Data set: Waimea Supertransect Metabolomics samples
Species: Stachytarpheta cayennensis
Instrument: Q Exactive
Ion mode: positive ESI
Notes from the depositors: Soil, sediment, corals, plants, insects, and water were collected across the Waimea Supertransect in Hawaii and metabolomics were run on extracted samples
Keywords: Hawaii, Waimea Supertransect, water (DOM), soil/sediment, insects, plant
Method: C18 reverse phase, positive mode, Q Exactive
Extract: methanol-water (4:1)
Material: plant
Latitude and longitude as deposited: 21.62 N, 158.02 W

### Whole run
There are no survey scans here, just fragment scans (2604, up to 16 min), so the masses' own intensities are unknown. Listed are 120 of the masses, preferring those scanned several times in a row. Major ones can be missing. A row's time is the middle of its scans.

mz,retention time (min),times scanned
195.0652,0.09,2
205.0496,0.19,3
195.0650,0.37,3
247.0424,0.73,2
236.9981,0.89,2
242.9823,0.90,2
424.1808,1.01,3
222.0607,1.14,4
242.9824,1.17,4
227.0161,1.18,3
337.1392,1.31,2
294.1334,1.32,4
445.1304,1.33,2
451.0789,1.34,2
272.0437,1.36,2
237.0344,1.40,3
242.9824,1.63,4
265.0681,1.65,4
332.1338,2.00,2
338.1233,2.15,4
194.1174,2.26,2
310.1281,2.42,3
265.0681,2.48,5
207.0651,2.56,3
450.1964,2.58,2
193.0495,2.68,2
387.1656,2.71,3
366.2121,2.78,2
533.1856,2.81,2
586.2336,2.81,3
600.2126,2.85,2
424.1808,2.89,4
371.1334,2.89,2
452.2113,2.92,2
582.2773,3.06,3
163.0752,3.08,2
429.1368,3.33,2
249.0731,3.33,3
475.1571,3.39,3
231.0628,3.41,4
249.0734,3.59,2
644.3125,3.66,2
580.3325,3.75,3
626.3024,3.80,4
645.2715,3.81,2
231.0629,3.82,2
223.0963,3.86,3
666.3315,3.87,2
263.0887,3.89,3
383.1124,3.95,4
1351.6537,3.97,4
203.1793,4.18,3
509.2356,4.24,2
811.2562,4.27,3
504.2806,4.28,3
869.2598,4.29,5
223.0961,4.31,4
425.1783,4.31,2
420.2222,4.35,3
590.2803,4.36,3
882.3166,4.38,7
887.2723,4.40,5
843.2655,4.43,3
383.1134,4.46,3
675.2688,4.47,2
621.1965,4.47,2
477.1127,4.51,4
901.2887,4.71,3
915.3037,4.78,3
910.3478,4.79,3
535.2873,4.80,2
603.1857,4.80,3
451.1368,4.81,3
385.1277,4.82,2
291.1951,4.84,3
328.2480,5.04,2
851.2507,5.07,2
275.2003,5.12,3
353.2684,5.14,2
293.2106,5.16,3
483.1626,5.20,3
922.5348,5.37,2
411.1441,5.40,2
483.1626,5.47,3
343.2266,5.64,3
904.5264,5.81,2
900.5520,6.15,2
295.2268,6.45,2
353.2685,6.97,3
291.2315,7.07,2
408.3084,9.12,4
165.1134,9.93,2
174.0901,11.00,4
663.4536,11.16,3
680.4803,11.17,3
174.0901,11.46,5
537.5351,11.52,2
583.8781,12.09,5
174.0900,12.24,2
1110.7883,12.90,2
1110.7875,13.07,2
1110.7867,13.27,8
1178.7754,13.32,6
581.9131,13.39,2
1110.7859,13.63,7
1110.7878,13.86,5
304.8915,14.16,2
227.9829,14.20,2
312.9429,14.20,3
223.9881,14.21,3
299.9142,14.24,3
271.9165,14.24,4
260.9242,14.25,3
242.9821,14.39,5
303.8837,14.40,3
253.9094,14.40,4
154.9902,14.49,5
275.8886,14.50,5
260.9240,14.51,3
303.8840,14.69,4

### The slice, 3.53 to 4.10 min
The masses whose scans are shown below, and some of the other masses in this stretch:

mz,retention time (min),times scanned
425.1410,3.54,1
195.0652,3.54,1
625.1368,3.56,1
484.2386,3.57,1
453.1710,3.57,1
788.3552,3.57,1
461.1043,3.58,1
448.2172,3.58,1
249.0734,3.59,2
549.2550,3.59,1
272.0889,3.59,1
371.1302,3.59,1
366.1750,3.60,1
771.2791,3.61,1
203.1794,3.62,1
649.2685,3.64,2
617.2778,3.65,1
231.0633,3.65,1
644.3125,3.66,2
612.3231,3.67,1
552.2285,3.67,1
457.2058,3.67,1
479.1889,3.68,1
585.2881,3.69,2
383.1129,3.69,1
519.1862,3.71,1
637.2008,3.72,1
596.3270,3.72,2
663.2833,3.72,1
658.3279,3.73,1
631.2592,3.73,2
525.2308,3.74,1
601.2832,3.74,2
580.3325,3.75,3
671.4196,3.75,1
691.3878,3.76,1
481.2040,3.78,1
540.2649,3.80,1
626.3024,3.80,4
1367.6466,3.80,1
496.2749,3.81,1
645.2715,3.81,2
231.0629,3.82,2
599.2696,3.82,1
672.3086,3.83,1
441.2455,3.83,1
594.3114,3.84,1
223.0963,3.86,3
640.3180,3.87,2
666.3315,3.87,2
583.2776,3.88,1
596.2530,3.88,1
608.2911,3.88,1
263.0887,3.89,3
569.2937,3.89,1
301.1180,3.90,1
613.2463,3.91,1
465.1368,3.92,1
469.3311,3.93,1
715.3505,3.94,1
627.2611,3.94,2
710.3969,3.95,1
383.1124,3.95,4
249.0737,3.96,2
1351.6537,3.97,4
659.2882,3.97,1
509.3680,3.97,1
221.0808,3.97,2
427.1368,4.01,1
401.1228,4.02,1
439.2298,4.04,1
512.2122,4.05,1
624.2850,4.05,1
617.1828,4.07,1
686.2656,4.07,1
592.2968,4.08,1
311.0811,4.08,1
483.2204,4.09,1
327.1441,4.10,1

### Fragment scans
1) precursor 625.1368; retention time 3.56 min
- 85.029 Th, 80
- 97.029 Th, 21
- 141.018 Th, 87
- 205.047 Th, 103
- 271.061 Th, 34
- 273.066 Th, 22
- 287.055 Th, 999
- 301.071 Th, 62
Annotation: Ion formula C27H29O17+; adduct and structure open. Estimated probability 0.99.
Annotated peaks:
85.029 C4H5O2+
141.018 C6H5O4+
287.055 C15H11O6+
301.071 C16H13O6+

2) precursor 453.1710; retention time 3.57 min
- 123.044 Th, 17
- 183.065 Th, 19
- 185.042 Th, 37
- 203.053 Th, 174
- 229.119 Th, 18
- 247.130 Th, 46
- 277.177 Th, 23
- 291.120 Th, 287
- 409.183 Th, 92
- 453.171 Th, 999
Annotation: Fragments with one fitting formula: 123.044 C7H7O2+. No confident formula. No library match.

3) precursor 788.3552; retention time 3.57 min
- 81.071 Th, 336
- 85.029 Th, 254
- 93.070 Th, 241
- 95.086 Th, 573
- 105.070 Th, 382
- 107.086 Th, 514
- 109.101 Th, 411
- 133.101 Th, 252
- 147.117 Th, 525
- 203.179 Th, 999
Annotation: Fragments with one fitting formula: 147.117 C11H15+, 133.101 C10H13+, 109.101 C8H13+, 107.086 C8H11+, 105.070 C8H9+, 95.086 C7H11+, 93.070 C7H9+, 85.029 C4H5O2+, 81.071 C6H9+. No confident formula. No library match.

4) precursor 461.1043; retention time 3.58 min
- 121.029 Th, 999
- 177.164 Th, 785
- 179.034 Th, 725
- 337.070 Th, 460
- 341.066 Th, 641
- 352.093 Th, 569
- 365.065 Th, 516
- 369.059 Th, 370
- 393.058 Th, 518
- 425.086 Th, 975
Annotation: Tentative formulas, best first: C20H22NaO11+ 0.11. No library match.

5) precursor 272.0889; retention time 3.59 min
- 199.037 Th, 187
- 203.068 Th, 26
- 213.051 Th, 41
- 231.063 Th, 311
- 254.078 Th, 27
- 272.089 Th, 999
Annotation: Best ion formula, uncertain: C13H15NNaO4+. This ion alone may not settle the call. Estimated probability 0.81.
Annotated peaks:
199.037 C10H8NaO3+ (loss of C3H7NO)
203.068 C10H12NaO3+ (loss of C3H3NO)
231.063 C11H12NaO4+ (loss of C2H3N)
254.078 C13H13NNaO3+ (loss of H2O)
272.089 C13H15NNaO4+ (precursor)

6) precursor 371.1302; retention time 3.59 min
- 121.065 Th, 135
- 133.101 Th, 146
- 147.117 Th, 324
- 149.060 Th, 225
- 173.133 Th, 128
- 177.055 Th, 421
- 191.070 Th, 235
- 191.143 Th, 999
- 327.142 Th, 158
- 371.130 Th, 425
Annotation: Ion C15H24NaO9+, likely [M+Na]+ of C15H24O9; structure open. This ion alone may not settle the call. Estimated probability 0.87.
Annotated peaks:
121.065 C8H9O+
133.101 C10H13+
147.117 C11H15+
149.060 C9H9O2+
173.133 C13H17+
177.055 C10H9O3+
191.070 C11H11O3+
191.143 C13H19O+
327.142 C14H24NaO7+ (loss of CO2)
371.130 C15H24NaO9+ (precursor)

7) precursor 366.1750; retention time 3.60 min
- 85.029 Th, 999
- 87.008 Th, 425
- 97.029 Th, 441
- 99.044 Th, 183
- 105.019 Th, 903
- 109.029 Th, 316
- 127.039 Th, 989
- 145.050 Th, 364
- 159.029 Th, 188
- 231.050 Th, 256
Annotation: Appears at about the same time as scan 6, and together they fit one molecule, C15H24O9, as [M+Na]+ there and [M+NH4]+ here. [M+NH4]+ of C15H24O9; a weak lead is CCC=CCCOC1OC(COC(=O)CC(=O)O)C(O)C(O)C1O or something close to it. Estimated probability 0.51.
Annotated peaks:
85.029 C4H5O2+
87.008 C3H3O3+
97.029 C5H5O2+
99.044 C5H7O2+
105.019 C3H5O4+
109.029 C6H5O2+
127.039 C6H7O3+
145.050 C6H9O4+
159.029 C6H7O5+
Ranked candidates for C15H24O9 [M+NH4]+:
CCC=CCCOC1OC(COC(=O)CC(=O)O)C(O)C(O)C1O 43%
something else 57%

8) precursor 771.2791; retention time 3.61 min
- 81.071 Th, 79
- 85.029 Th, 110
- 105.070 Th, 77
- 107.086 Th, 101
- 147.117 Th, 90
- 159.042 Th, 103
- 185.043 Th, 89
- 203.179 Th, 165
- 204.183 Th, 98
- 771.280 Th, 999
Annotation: Fragments with one fitting formula: 147.117 C11H15+, 105.070 C8H9+. No confident formula. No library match.

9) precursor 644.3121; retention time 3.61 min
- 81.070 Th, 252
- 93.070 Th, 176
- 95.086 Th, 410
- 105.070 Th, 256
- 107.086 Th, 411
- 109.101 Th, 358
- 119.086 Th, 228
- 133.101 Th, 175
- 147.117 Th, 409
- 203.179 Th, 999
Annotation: Best ion formula, uncertain: C27H50NO16+. This ion alone may not settle the call. Estimated probability 0.75.
Annotated peaks:
81.070 C6H9+
93.070 C7H9+
95.086 C7H11+
105.070 C8H9+
107.086 C8H11+
109.101 C8H13+
119.086 C9H11+
133.101 C10H13+
147.117 C11H15+
203.179 C15H23+

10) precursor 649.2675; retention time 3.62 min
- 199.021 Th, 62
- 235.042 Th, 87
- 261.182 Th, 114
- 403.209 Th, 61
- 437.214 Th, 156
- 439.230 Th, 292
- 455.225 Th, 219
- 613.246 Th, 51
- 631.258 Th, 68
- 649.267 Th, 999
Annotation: Ion C27H46NaO16+, likely [M+Na]+ of C27H46O16; structure open. Estimated probability 0.71.
Annotated peaks:
199.021 C6H8NaO6+
235.042 C6H12NaO8+
261.182 C15H26NaO2+
403.209 C21H32NaO6+
437.214 C21H34NaO8+
439.230 C21H36NaO8+
455.225 C21H36NaO9+
631.258 C27H44NaO15+ (loss of H2O)
649.267 C27H46NaO16+ (precursor)

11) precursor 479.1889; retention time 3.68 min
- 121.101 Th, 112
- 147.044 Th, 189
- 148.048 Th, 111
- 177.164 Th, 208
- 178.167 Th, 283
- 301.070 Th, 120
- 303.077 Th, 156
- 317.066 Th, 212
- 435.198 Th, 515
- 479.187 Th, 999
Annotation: Ion C22H32NaO10+, likely [M+Na]+ of C22H32O10; structure open.

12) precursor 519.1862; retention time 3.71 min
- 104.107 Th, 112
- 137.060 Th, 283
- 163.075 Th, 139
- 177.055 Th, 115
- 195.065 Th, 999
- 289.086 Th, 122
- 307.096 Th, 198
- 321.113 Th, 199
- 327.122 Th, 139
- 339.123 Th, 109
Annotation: Best ion formula, uncertain: C26H31O11+. Estimated probability 0.78.
Annotated peaks:
137.060 C8H9O2+
163.075 C10H11O2+
177.055 C10H9O3+
195.065 C10H11O4+
307.096 C19H15O4+
321.113 C20H17O4+
327.122 C19H19O5+
339.123 C20H19O5+

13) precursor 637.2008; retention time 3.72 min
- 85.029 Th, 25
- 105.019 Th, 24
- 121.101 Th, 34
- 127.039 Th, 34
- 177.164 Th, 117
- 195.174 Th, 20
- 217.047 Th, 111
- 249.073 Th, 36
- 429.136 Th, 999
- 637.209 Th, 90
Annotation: Tentative formulas, best first: C30H34N2NaO12+ 0.09. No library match.

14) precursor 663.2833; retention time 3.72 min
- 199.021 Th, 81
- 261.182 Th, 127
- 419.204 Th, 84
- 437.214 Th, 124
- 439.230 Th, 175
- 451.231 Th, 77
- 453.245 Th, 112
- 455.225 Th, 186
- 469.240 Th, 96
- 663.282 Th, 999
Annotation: Best ion formula, uncertain: C28H48NaO16+. This ion alone may not settle the call. Estimated probability 0.73.
Annotated peaks:
199.021 C6H8NaO6+
261.182 C15H26NaO2+
419.204 C21H32NaO7+
437.214 C21H34NaO8+
439.230 C21H36NaO8+
451.231 C22H36NaO8+
453.245 C22H38NaO8+
455.225 C21H36NaO9+
469.240 C22H38NaO9+
663.282 C28H48NaO16+ (precursor)

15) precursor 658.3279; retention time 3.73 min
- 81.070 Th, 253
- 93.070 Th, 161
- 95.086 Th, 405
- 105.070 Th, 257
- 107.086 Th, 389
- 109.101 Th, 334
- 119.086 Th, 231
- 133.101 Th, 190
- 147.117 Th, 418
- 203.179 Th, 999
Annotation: Best ion formula, uncertain: C28H52NO16+. Estimated probability 0.50.
Annotated peaks:
81.070 C6H9+
93.070 C7H9+
95.086 C7H11+
105.070 C8H9+
107.086 C8H11+
109.101 C8H13+
119.086 C9H11+
133.101 C10H13+
147.117 C11H15+
203.179 C15H23+

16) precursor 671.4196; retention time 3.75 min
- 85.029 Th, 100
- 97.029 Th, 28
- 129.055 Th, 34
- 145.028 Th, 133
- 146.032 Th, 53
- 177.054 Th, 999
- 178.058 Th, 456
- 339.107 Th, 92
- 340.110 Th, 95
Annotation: Best ion formula, uncertain: C32H63O14+. This scan alone may not settle the call. Estimated probability 0.86.
Annotated peaks:
85.029 C4H5O2+
145.028 C9H5O2+
177.054 C10H9O3+
339.107 C16H19O8+

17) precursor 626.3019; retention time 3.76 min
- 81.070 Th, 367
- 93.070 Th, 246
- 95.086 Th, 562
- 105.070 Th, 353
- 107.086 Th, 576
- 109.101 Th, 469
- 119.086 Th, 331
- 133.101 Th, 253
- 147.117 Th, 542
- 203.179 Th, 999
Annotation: Ion C27H48NO15+, likely [M+NH4]+ of C27H44O15; structure open. Estimated probability 0.77.
Annotated peaks:
81.070 C6H9+
93.070 C7H9+
95.086 C7H11+
105.070 C8H9+
107.086 C8H11+
109.101 C8H13+
119.086 C9H11+
133.101 C10H13+
147.117 C11H15+
203.179 C15H23+

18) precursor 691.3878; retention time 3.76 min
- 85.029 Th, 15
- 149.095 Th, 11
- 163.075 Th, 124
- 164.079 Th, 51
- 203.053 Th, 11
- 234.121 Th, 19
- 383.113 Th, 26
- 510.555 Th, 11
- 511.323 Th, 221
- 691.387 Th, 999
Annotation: Ion C32H60NaO14+, likely [M+Na]+ of C32H60O14; structure open. This ion alone may not settle the call. Estimated probability 0.79.
Annotated peaks:
85.029 C4H5O2+
149.095 C10H13O+
163.075 C10H11O2+
203.053 C6H12NaO6+
511.323 C26H48NaO8+
691.387 C32H60NaO14+ (precursor)

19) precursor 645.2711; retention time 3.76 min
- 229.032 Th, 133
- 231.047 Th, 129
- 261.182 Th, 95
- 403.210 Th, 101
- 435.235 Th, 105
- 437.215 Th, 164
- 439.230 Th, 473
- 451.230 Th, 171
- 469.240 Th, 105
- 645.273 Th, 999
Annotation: Ion C28H46NaO15+, likely [M+Na]+ of C28H46O15; structure open. Estimated probability 0.77.
Annotated peaks:
229.032 C7H10NaO7+
231.047 C7H12NaO7+
261.182 C15H26NaO2+
403.210 C21H32NaO6+
435.235 C22H36NaO7+
437.215 C21H34NaO8+
439.230 C21H36NaO8+
451.230 C22H36NaO8+
469.240 C22H38NaO9+
645.273 C28H46NaO15+ (precursor)

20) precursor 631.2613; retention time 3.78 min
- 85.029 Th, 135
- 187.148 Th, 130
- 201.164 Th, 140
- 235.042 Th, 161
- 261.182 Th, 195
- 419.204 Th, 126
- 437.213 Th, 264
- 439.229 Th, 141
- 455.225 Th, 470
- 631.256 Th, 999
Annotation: Elutes with scan 17, and together they fit one molecule, C27H44O15, as [M+NH4]+ there and [M+Na]+ here. From this scan alone: Fragments with one fitting formula: 85.029 C4H5O2+. No confident formula. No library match.

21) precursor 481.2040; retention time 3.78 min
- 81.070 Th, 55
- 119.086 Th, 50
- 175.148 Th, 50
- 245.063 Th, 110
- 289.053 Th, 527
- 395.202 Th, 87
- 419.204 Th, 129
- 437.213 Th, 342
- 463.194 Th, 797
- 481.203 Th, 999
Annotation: Ion C22H34NaO10+, likely [M+Na]+ of C22H34O10; structure open. Estimated probability 0.98.
Annotated peaks:
81.070 C6H9+
119.086 C9H11+
175.148 C13H19+
245.063 C8H14NaO7+
289.053 C9H14NaO9+
419.204 C21H32NaO7+ (loss of CH2O3)
463.194 C22H32NaO9+ (loss of H2O)
481.203 C22H34NaO10+ (precursor)

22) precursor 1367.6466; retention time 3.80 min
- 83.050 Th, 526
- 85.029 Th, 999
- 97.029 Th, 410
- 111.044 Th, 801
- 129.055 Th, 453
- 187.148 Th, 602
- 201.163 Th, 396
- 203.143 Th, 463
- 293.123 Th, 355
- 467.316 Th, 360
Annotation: Best ion formula, uncertain: C64H103O31+. Estimated probability 0.86.
Annotated peaks:
83.050 C5H7O+
85.029 C4H5O2+
97.029 C5H5O2+
111.044 C6H7O2+
129.055 C6H9O3+
187.148 C14H19+
201.163 C15H21+
203.143 C14H19O+
293.123 C12H21O8+
467.316 C30H43O4+

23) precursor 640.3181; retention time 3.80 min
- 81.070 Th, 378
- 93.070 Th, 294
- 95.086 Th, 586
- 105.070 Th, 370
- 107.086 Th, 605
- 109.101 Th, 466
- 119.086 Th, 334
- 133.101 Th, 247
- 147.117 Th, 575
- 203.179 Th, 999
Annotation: Elutes with scan 19, and the two masses fit one molecule, C28H46O15, as [M+Na]+ there and [M+NH4]+ here. So this ion is probably C28H50NO15+.
Annotated peaks:
81.070 C6H9+
93.070 C7H9+
95.086 C7H11+
105.070 C8H9+
107.086 C8H11+
109.101 C8H13+
119.086 C9H11+
133.101 C10H13+
147.117 C11H15+
203.179 C15H23+

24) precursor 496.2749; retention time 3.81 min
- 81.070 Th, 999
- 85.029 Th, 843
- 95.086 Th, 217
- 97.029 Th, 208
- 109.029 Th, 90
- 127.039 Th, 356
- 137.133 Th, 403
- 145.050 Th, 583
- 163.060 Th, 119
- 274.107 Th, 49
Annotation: [M+NH4]+ of C22H38O11; a weak lead is Jasminoside N, CC(C)=CCCC(C)=CCOC1OC(COC2OC(CO)C(O)C(O)C2O)C(O)C(O)C1O or something close to it. Estimated probability 0.51. Likely class: Prenol lipids.
Annotated peaks:
81.070 C6H9+
85.029 C4H5O2+
95.086 C7H11+
97.029 C5H5O2+
109.029 C6H5O2+
127.039 C6H7O3+
137.133 C10H17+
145.050 C6H9O4+
163.060 C6H11O5+
Ranked candidates for C22H38O11 [M+NH4]+:
Jasminoside N, CC(C)=CCCC(C)=CCOC1OC(COC2OC(CO)C(O)C(O)C2O)C(O)C(O)C1O 12%
C=CC(C)(CCC=C(C)C)OC1OC(CO)C(OC2OC(CO)C(O)C(O)C2O)C(O)C1O 9%
CC(C)=CCCC(C)=CCOC1OC(CO)C(OC2OC(CO)C(O)C(O)C2O)C(O)C1O 6%
C=CC(C)(CCC=C(C)C)OC1OC(COC2OC(CO)C(O)C(O)C2O)C(O)C(O)C1O (in silico) 3%
something else 70%

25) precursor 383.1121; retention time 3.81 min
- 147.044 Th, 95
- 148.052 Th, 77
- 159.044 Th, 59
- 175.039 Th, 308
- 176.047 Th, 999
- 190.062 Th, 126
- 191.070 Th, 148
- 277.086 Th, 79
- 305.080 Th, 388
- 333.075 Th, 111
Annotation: Ion C21H19O7+, likely [M+H]+ of C21H18O7; structure open. Estimated probability 0.74.
Annotated peaks:
147.044 C9H7O2+
159.044 C10H7O2+
175.039 C10H7O3+
176.047 C10H8O3+•
190.062 C11H10O3+•
191.070 C11H11O3+
277.086 C18H13O3+
305.080 C19H13O4+ (loss of C2H6O3)
333.075 C20H13O5+

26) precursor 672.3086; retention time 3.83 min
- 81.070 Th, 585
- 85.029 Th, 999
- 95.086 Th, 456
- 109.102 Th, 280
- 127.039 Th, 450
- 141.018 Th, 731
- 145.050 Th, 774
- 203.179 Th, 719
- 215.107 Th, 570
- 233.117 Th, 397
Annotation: Fragments with one fitting formula: 145.050 C6H9O4+, 127.039 C6H7O3+, 109.102 C8H13+, 95.086 C7H11+, 85.029 C4H5O2+, 81.070 C6H9+. No confident formula. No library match.

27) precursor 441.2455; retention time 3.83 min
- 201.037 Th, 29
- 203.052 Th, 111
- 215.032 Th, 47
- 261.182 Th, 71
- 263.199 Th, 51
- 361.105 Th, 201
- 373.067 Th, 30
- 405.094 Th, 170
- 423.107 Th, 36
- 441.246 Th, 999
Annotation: Losses from the precursor: C6H12O6 to 261.182. No confident formula. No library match.

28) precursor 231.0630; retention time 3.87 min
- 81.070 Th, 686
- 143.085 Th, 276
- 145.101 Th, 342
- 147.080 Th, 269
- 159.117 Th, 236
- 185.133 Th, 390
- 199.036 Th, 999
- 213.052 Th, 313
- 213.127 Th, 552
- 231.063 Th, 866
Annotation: Ion C11H12NaO4+, likely [M+Na]+ of C11H12O4; structure open. This scan alone may not settle the call. Estimated probability 0.78.
Annotated peaks:
81.070 C6H9+
147.080 C10H11O+ (loss of CHNaO3)
199.036 C10H8NaO3+ (loss of CH4O)
213.052 C11H10NaO3+ (loss of H2O)
231.063 C11H12NaO4+ (precursor)

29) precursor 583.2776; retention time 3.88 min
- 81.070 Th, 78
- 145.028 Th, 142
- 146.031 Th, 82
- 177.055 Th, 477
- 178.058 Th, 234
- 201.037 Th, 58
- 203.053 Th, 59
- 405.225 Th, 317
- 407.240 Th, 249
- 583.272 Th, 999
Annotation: Fragments with one fitting formula: 81.070 C6H9+. No confident formula. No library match.

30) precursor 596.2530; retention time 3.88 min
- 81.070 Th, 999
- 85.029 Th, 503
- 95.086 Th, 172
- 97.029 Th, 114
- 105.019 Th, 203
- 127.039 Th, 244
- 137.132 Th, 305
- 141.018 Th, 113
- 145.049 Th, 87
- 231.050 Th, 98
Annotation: Ion C25H42NO15+, likely [M+NH4]+ of C25H38O15; structure open. Estimated probability 0.99.
Annotated peaks:
81.070 C6H9+
85.029 C4H5O2+
95.086 C7H11+
97.029 C5H5O2+
105.019 C3H5O4+
127.039 C6H7O3+
137.132 C10H17+
141.018 C6H5O4+
145.049 C6H9O4+
231.050 C9H11O7+

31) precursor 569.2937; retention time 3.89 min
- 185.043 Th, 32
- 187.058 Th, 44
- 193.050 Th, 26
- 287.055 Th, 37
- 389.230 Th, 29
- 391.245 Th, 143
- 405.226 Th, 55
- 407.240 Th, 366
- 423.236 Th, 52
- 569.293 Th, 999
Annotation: Ion C27H46NaO11+, likely [M+Na]+ of C27H46O11; structure open. Estimated probability 0.87.
Annotated peaks:
185.043 C6H10NaO5+
187.058 C6H12NaO5+
193.050 C10H9O4+
287.055 C15H11O6+
389.230 C21H34NaO5+
405.226 C21H34NaO6+
407.240 C21H36NaO6+
423.236 C21H36NaO7+
569.293 C27H46NaO11+ (precursor)

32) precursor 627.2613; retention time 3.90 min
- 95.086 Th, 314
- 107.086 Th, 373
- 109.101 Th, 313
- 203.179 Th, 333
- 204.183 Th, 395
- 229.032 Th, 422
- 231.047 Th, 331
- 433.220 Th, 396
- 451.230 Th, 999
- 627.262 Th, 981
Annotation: Best ion formula, uncertain: C28H44NaO14+. This ion alone may not settle the call. Estimated probability 0.70.
Annotated peaks:
95.086 C7H11+
107.086 C8H11+
109.101 C8H13+
203.179 C15H23+
229.032 C7H10NaO7+
231.047 C7H12NaO7+
433.220 C22H34NaO7+
451.230 C22H36NaO8+
627.262 C28H44NaO14+ (precursor)

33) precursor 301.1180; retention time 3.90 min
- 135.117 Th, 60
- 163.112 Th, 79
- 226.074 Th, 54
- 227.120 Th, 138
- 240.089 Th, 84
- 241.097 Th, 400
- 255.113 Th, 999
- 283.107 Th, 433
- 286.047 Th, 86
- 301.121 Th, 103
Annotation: Ion C16H17N2O4+, likely [M+H]+ of C16H16N2O4; structure open. Estimated probability 0.82.
Annotated peaks:
241.097 C14H13N2O2+ (loss of C2H4O2)
255.113 C15H15N2O2+ (loss of CH2O2)
283.107 C16H15N2O3+ (loss of H2O)
301.121 C16H17N2O4+ (precursor)
Ranked candidates for C16H16N2O4 [M+H]+:
C=CC1=C(C)C(=CC2=C(C)C(=CCC(=O)O)C(=O)N2)NC1=O (in silico) 5%
C=CC1=C(C)C(=O)NC1=CC1=C(C)C(=CCC(=O)O)C(=O)N1 (in silico) 5%
something else 90%

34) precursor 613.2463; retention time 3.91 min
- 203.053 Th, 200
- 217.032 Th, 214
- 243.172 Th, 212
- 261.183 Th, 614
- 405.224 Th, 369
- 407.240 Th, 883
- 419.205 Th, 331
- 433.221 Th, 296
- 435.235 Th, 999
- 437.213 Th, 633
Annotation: Best ion formula, uncertain: C27H42NaO14+. Estimated probability 0.59.
Annotated peaks:
203.053 C6H12NaO6+
217.032 C6H10NaO7+
243.172 C15H24NaO+
261.183 C15H26NaO2+
405.224 C21H34NaO6+
407.240 C21H36NaO6+
419.205 C21H32NaO7+
433.221 C22H34NaO7+
435.235 C22H36NaO7+

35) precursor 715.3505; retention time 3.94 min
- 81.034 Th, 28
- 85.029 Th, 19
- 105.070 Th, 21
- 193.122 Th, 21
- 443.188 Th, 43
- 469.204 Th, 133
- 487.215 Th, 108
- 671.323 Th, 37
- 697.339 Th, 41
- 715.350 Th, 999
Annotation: Best ion formula, uncertain: C33H56NaO15+. Estimated probability 0.59.
Annotated peaks:
81.034 C5H5O+
85.029 C4H5O2+
105.070 C8H9+
193.122 C12H17O2+
443.188 C19H32NaO10+
469.204 C21H34NaO10+
487.215 C21H36NaO11+
715.350 C33H56NaO15+ (precursor)

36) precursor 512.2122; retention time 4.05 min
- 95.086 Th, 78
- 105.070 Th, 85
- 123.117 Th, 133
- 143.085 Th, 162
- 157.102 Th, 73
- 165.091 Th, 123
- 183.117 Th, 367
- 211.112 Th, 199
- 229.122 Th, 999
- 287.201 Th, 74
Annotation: Ion C24H34NO11+, likely [M+NH4]+ of C24H30O11; structure open. Estimated probability 0.95.
Annotated peaks:
95.086 C7H11+
105.070 C8H9+
123.117 C9H15+
143.085 C11H11+
157.102 C12H13+
165.091 C10H13O2+
183.117 C14H15+
211.112 C15H15O+
229.122 C15H17O2+
287.201 C19H27O2+

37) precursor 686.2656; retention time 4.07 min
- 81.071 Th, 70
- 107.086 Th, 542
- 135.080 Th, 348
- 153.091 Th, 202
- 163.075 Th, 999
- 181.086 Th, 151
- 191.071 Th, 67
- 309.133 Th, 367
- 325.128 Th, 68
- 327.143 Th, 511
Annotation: Ion C31H44NO16+, likely [M+NH4]+ of C31H40O16; structure open. Estimated probability 0.91.
Annotated peaks:
81.071 C6H9+
107.086 C8H11+
135.080 C9H11O+
153.091 C9H13O2+
163.075 C10H11O2+
181.086 C10H13O3+
191.071 C11H11O3+
309.133 C16H21O6+
325.128 C16H21O7+
327.143 C16H23O7+

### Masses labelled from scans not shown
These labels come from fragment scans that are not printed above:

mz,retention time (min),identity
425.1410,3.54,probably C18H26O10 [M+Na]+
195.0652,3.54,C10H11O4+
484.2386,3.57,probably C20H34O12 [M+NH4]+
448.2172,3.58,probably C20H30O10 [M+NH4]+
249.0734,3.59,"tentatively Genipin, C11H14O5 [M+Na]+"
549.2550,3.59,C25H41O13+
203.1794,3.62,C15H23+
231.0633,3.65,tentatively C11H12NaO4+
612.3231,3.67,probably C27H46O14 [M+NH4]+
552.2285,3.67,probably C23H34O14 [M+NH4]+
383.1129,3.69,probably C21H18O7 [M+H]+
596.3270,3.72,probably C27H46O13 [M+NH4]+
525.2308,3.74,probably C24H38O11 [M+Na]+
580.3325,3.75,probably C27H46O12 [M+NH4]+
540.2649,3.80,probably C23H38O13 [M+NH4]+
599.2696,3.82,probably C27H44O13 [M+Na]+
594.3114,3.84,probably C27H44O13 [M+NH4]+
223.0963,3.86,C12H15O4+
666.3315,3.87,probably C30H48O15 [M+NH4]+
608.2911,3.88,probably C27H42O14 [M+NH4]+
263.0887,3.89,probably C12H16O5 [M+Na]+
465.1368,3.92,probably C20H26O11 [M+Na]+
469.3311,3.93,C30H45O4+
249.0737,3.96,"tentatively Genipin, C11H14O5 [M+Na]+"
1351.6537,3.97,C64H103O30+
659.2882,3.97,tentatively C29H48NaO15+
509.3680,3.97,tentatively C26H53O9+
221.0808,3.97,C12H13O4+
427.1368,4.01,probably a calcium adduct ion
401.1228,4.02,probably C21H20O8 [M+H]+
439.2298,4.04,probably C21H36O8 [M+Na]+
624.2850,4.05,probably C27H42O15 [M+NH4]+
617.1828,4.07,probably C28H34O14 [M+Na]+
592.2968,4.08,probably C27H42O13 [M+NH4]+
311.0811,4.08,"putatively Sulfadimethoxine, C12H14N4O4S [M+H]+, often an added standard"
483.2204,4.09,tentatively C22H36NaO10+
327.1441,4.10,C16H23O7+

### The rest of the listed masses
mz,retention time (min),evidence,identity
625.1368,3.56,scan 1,C27H29O17+
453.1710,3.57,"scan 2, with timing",probably [M+Na]+ of the molecule that gives 448.2172 (C20H30O10)
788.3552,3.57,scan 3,unknown
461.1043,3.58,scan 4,unknown
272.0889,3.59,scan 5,tentatively C13H15NNaO4+
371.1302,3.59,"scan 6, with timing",probably [M+Na]+ of the molecule that gives 366.1750 (tentatively CCC=CCCOC1OC(COC(=O)CC(=O)O)C(O)C(O)C1O or an isomer)
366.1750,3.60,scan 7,"tentatively CCC=CCCOC1OC(COC(=O)CC(=O)O)C(O)C(O)C1O or an isomer, C15H24O9 [M+NH4]+"
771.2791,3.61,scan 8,unknown
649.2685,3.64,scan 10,probably C27H46O16 [M+Na]+
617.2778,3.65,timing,probably [M+Na]+ of the molecule that gives 612.3231 (C27H46O14)
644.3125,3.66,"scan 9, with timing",probably [M+NH4]+ of the molecule that gives 649.2685 (C27H46O16)
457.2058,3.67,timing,probably [M+H]+ of the molecule that gives 479.1889 (C22H32O10)
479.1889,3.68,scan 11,probably C22H32O10 [M+Na]+
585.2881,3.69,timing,probably [M+Na]+ of the molecule that gives 580.3325 (C27H46O12)
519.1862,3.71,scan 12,tentatively C26H31O11+
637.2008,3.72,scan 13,unknown
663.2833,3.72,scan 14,tentatively C28H48NaO16+
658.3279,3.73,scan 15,tentatively C28H52NO16+
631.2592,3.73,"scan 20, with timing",probably [M+Na]+ of the molecule that gives 626.3024 (C27H44O15)
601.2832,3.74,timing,probably [M+Na]+ of the molecule that gives 596.3270 (C27H46O13)
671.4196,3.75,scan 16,tentatively C32H63O14+
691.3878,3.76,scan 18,probably C32H60O14 [M+Na]+
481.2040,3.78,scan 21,probably C22H34O10 [M+Na]+
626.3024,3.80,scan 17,probably C27H44O15 [M+NH4]+
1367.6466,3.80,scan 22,tentatively C64H103O31+
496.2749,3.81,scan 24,"tentatively Jasminoside N or an isomer, C22H38O11 [M+NH4]+"
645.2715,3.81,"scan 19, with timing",probably [M+Na]+ of the molecule that gives 640.3180 (C28H46O15)
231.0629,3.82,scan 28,probably C11H12O4 [M+Na]+
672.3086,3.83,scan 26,unknown
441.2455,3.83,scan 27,unknown
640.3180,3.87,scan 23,probably C28H46O15 [M+NH4]+
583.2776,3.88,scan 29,unknown
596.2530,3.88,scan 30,probably C25H38O15 [M+NH4]+
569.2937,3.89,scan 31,probably C27H46O11 [M+Na]+
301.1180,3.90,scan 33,probably C16H16N2O4 [M+H]+
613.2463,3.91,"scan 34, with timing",probably [M+Na]+ of the molecule that gives 608.2911 (C27H42O14)
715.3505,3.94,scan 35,tentatively C33H56NaO15+
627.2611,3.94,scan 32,tentatively C28H44NaO14+
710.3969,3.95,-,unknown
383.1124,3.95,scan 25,probably C21H18O7 [M+H]+
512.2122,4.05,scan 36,probably C24H30O11 [M+NH4]+
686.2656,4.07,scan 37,probably C31H40O16 [M+NH4]+

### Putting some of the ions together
- At 3.58 min, 2 masses probably come from one molecule, C20H30O10: 448.2172 [M+NH4]+ and 453.1710 [M+Na]+.
- At 3.60 min, 2 masses probably come from one molecule, tentatively CCC=CCCOC1OC(COC(=O)CC(=O)O)C(O)C(O)C1O or an isomer (C15H24O9): 366.1750 [M+NH4]+ and 371.1302 [M+Na]+.
- At 3.64 min, 2 masses probably come from one molecule, C27H46O16: 649.2685 [M+Na]+ and 644.3125 [M+NH4]+.
- At 3.67 min, 2 masses probably come from one molecule, C27H46O14: 612.3231 [M+NH4]+ and 617.2778 [M+Na]+.
- At 3.68 min, 2 masses probably come from one molecule, C22H32O10: 479.1889 [M+Na]+ and 457.2058 [M+H]+.
- At 3.72 min, 2 masses probably come from one molecule, C27H46O13: 596.3270 [M+NH4]+ and 601.2832 [M+Na]+.
- At 3.75 min, 2 masses probably come from one molecule, C27H46O12: 580.3325 [M+NH4]+ and 585.2881 [M+Na]+.
- At 3.80 min, 2 masses probably come from one molecule, C27H44O15: 626.3024 [M+NH4]+ and 631.2592 [M+Na]+.
- At 3.87 min, 2 masses probably come from one molecule, C28H46O15: 640.3180 [M+NH4]+ and 645.2715 [M+Na]+.
- At 3.88 min, 2 masses probably come from one molecule, C27H42O14: 608.2911 [M+NH4]+ and 613.2463 [M+Na]+.